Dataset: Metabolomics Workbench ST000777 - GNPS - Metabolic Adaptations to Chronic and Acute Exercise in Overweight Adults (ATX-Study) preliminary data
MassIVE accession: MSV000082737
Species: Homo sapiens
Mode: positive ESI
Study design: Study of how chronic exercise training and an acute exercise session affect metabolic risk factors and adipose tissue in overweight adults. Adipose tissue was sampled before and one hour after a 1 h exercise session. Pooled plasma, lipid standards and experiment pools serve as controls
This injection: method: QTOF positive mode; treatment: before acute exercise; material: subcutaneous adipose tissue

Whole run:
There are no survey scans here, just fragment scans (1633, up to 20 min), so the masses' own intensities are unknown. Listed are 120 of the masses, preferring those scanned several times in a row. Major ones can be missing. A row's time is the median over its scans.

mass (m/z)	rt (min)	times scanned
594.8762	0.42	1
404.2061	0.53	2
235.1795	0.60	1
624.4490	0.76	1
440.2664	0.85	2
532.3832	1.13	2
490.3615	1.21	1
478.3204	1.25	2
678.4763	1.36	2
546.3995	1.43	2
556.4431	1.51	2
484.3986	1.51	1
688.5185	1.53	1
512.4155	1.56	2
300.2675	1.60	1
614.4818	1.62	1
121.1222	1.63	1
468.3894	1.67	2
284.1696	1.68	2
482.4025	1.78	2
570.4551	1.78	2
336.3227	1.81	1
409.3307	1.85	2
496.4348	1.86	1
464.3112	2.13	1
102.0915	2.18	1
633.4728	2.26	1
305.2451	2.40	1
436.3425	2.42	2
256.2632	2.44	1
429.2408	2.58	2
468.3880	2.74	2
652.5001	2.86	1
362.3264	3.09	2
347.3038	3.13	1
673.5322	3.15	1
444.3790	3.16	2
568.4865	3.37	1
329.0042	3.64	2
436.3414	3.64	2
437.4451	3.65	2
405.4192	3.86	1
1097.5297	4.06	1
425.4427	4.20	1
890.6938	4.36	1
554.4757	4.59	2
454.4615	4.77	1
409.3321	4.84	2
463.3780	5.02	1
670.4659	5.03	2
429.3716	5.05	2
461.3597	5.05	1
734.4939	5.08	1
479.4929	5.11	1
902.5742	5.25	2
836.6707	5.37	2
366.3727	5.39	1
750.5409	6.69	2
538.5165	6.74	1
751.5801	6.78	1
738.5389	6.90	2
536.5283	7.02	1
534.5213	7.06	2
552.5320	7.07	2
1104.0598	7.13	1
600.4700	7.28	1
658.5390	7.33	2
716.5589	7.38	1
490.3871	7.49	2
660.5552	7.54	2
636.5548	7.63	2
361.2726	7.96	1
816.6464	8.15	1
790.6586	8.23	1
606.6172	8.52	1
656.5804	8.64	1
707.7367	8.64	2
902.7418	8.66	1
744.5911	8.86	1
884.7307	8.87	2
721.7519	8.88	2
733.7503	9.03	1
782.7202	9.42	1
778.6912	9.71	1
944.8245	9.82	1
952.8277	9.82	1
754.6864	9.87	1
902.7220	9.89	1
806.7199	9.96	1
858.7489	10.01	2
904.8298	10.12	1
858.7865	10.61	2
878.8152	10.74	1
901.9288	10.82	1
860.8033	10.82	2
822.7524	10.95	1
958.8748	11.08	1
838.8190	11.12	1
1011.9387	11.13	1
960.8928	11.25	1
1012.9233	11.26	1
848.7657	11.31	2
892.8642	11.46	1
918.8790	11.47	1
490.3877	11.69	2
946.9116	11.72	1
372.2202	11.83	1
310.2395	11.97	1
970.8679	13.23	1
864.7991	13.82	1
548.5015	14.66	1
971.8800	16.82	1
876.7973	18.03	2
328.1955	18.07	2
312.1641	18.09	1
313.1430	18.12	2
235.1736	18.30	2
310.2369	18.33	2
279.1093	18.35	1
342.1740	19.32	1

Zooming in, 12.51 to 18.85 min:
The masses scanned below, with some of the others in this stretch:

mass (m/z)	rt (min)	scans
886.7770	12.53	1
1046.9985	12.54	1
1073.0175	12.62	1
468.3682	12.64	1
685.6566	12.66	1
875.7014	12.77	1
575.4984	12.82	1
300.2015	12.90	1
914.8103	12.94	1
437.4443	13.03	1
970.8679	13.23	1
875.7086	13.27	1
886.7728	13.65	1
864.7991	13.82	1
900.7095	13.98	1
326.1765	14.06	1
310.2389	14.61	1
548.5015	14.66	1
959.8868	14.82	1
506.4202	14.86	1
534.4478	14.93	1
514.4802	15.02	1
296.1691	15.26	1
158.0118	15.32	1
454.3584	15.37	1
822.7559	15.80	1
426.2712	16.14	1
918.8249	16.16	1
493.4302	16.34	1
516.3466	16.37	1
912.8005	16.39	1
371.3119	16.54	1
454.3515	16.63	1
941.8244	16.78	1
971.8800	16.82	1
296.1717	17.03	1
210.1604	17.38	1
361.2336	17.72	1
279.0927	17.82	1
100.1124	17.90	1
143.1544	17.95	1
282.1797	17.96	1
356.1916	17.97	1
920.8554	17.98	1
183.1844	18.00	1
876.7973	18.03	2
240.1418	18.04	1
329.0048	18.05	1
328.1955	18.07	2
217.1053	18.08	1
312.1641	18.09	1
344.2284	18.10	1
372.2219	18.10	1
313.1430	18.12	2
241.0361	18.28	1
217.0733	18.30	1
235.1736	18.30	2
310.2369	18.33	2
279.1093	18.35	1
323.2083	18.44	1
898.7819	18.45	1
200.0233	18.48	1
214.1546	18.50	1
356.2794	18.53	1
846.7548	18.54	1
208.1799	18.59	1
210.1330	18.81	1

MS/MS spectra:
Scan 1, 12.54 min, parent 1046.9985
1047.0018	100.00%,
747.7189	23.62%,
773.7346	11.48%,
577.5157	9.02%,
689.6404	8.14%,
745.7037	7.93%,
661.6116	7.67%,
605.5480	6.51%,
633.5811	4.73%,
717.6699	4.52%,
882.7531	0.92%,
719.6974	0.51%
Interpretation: Ion C67H132NO6+, likely [M+NH4]+ of C67H128O6; structure open. Estimated probability 0.79.
Assigned peaks:
- m/z 577.5157 C37H69O4+
- m/z 605.5480 C39H73O4+
- m/z 633.5811 C41H77O4+
- m/z 661.6116 C43H81O4+
- m/z 689.6404 C45H85O4+
- m/z 745.7037 C49H93O4+
- m/z 747.7189 C49H95O4+
- m/z 773.7346 C51H97O4+
- m/z 1047.0018 C67H132NO6+ (precursor)

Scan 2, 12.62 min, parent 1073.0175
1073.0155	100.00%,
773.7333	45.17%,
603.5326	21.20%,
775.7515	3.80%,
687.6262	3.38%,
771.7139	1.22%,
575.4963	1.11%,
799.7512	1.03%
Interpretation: The ion is C69H134NO6+.

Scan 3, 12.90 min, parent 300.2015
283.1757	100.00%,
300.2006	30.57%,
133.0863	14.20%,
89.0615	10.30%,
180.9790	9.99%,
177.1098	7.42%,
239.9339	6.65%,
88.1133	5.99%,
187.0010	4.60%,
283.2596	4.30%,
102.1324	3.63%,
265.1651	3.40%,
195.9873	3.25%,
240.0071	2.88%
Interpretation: Precursor loses NH3 to 283.1757.

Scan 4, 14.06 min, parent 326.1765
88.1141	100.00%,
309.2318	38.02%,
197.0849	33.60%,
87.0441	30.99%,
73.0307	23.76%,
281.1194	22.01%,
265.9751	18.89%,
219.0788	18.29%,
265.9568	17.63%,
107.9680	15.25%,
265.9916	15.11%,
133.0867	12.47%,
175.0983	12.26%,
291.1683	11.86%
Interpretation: Precursor loses C2H7N to 281.1194. Small ions: 133.0867 C6H13O3+, 87.0441 C4H7O2+.

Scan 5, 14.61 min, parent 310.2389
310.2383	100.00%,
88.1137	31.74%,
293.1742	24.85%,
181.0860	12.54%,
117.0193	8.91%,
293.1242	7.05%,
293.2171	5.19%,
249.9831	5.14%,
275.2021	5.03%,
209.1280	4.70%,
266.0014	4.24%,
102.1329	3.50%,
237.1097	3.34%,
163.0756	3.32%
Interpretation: Precursor loses H2O + NH3 to 275.2021.

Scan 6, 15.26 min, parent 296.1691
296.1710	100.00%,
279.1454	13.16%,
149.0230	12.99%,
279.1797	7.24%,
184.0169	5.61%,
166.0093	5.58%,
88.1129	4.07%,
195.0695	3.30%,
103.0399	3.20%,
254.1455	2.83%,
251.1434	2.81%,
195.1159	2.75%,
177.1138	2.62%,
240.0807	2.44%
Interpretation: Small ions: 88.1129 C5H14N+.

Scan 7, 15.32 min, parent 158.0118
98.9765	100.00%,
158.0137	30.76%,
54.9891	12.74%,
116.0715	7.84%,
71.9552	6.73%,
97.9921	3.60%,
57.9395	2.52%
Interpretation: Likely inorganic or metal-containing ion. Estimated probability 0.80.

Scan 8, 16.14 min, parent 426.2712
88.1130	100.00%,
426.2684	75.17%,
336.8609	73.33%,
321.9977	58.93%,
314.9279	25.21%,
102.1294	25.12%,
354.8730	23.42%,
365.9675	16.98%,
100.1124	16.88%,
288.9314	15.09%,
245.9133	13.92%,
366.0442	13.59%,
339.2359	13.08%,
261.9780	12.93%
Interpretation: Small ions: 100.1124 C6H14N+, 88.1130 C5H14N+.

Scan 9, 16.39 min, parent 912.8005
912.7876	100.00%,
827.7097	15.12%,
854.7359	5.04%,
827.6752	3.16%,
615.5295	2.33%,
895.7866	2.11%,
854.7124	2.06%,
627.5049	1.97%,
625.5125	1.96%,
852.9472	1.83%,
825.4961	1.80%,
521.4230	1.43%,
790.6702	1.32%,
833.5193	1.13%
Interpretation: Ion C58H106NO6+, likely [M+NH4]+ of C58H102O6; structure open. Estimated probability 0.87.
Assigned peaks:
- m/z 521.4230 C32H57O5+
- m/z 827.7097 C53H95O6+ loss of C5H11N
- m/z 854.7359 C55H98O6+•

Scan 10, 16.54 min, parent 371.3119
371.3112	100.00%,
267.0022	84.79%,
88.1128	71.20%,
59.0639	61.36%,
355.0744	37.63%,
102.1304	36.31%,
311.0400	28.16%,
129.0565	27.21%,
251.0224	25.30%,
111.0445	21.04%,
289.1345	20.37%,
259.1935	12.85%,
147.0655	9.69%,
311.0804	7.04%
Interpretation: Small ions: 111.0445 C6H7O2+, 88.1128 C5H14N+.

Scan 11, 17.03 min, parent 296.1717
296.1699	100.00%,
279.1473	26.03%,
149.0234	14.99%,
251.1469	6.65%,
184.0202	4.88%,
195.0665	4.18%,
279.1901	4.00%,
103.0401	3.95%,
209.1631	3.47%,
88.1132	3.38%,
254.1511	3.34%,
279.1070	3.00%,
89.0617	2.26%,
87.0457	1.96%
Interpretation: Precursor loses NH3 to 279.1473. Tentative formulas, best first: C16H23N3NaO+ 0.21.

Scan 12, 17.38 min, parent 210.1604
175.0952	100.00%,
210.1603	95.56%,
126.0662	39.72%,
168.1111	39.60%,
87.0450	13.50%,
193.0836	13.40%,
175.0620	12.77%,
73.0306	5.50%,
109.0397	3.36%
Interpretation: Best ion formula, uncertain: C11H20N3O+. This spectrum alone may not be enough to confirm it.

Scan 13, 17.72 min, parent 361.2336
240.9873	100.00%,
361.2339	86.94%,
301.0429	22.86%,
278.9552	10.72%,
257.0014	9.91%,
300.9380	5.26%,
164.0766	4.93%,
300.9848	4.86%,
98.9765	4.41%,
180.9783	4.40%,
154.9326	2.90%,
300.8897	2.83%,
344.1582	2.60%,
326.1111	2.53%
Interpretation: Best ion formula, uncertain: C20H34NaO4+. This ion alone may not settle the call.

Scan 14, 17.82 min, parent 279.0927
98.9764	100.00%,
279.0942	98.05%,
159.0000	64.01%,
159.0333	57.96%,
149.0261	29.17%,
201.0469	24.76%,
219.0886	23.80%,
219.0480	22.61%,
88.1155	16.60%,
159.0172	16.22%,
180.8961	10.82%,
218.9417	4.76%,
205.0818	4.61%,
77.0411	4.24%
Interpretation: Likely metal adduct ion. Estimated probability 0.62.

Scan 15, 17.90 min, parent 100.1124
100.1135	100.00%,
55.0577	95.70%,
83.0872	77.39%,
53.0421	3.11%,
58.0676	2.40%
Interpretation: The ion is C6H14N+.

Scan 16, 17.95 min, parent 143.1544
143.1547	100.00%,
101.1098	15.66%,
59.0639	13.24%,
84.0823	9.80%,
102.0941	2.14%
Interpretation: Best ion formula, uncertain: C8H19N2+. This spectrum alone may not be enough to confirm it.

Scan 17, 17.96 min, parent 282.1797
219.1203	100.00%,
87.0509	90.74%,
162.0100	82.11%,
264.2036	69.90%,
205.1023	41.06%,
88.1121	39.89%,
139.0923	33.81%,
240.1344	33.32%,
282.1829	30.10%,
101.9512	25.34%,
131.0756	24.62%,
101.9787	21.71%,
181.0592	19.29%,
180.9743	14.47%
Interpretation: Precursor loses C3H6 to 240.1344. Small ions: 88.1121 C5H14N+.

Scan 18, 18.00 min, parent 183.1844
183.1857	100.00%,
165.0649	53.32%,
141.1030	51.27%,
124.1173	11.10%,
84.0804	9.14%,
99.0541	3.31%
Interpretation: Small ions: 84.0804 C5H10N+.

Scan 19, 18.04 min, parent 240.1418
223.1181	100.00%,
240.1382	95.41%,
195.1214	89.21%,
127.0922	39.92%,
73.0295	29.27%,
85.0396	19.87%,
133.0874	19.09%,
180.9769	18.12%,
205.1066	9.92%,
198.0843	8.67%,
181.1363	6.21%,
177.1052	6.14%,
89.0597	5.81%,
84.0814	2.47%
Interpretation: Precursor loses CH3NO to 195.1214. Small ions: 85.0396 C3H5N2O+.

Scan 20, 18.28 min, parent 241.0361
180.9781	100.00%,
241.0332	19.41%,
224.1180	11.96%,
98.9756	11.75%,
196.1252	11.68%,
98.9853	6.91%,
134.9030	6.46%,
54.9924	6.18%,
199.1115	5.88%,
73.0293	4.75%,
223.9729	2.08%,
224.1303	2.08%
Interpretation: Likely inorganic or metal-containing ion. Estimated probability 0.80.

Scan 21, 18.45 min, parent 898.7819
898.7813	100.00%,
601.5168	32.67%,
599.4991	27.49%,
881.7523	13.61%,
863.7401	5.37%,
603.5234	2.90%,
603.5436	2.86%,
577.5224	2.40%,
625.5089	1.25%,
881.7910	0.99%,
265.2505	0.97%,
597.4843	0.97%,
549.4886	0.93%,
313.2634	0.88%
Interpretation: The ion is C57H104NO6+.

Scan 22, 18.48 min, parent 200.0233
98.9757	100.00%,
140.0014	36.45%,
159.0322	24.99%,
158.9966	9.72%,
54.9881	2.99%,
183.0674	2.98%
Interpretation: Probably not a sample metabolite as such: calcium adduct ion, CaC6H10NO4+. Estimated probability 0.80.

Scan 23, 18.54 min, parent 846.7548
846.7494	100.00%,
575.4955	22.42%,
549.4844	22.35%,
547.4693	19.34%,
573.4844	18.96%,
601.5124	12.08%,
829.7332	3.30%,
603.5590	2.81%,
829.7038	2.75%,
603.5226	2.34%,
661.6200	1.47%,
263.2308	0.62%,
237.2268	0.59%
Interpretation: The ion is C53H100NO6+.

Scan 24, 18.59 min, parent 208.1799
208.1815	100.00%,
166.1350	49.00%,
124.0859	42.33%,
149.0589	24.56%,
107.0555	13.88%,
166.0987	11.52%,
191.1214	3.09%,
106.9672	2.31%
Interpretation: Best ion formula, uncertain: C12H22N3+. This spectrum alone may not be enough to confirm it.

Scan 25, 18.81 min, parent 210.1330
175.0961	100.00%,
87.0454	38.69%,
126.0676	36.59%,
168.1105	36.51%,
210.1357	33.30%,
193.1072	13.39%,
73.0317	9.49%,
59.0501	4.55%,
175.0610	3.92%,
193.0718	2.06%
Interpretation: Best ion formula, uncertain: C8H20NO5+. Estimated probability 0.79.
Assigned peaks:
- m/z 59.0501 C3H7O+
- m/z 175.0961 C8H15O4+ loss of H2O + NH3
- m/z 193.1072 C8H17O5+ loss of NH3
- m/z 210.1357 C8H20NO5+ (precursor)

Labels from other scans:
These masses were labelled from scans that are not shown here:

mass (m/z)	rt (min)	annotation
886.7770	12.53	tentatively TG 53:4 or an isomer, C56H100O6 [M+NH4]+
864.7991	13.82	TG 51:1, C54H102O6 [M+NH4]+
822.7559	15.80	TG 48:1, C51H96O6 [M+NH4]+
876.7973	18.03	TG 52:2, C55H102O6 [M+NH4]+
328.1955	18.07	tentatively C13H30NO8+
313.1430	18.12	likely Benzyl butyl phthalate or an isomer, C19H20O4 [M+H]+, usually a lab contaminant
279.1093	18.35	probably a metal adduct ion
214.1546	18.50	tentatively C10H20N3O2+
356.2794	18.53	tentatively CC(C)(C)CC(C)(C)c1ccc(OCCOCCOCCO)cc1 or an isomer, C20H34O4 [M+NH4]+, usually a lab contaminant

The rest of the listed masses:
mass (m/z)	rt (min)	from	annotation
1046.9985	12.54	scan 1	probably C67H128O6 [M+NH4]+
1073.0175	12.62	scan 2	probably C69H134NO6+
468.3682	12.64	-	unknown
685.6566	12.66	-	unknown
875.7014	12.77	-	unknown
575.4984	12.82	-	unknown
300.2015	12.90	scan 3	unknown
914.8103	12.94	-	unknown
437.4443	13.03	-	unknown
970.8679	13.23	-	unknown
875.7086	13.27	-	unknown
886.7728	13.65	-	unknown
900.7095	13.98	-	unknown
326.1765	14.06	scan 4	unknown
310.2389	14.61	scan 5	unknown
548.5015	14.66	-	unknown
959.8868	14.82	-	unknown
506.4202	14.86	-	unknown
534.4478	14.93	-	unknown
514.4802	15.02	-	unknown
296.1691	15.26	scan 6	unknown
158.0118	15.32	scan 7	probably an inorganic or metal-containing ion
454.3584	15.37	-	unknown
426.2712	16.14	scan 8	unknown
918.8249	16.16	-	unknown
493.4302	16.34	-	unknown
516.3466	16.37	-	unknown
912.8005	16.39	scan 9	probably C58H102O6 [M+NH4]+
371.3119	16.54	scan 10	unknown
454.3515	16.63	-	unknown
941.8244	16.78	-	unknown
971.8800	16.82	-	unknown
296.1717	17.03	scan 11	unknown
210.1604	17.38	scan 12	tentatively C11H20N3O+
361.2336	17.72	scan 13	tentatively C20H34NaO4+
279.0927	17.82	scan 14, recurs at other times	probably a metal adduct ion (perhaps background, or a peak's tail)
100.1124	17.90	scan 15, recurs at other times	probably C6H14N+ (perhaps background, or a peak's tail)
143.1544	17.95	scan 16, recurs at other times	tentatively C8H19N2+ (perhaps background, or a peak's tail)
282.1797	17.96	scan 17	unknown
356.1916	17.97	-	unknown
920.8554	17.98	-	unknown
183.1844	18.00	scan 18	unknown
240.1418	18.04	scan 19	unknown
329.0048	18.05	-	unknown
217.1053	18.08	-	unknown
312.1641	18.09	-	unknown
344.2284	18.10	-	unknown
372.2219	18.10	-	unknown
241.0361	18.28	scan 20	probably an inorganic or metal-containing ion
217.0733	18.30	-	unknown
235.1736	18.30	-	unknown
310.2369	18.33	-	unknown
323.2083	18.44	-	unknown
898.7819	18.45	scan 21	probably C57H104NO6+
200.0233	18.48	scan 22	probably a calcium adduct ion
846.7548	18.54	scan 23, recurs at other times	probably C53H100NO6+ (perhaps background, or a peak's tail)
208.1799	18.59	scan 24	tentatively C12H22N3+
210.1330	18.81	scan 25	tentatively C8H20NO5+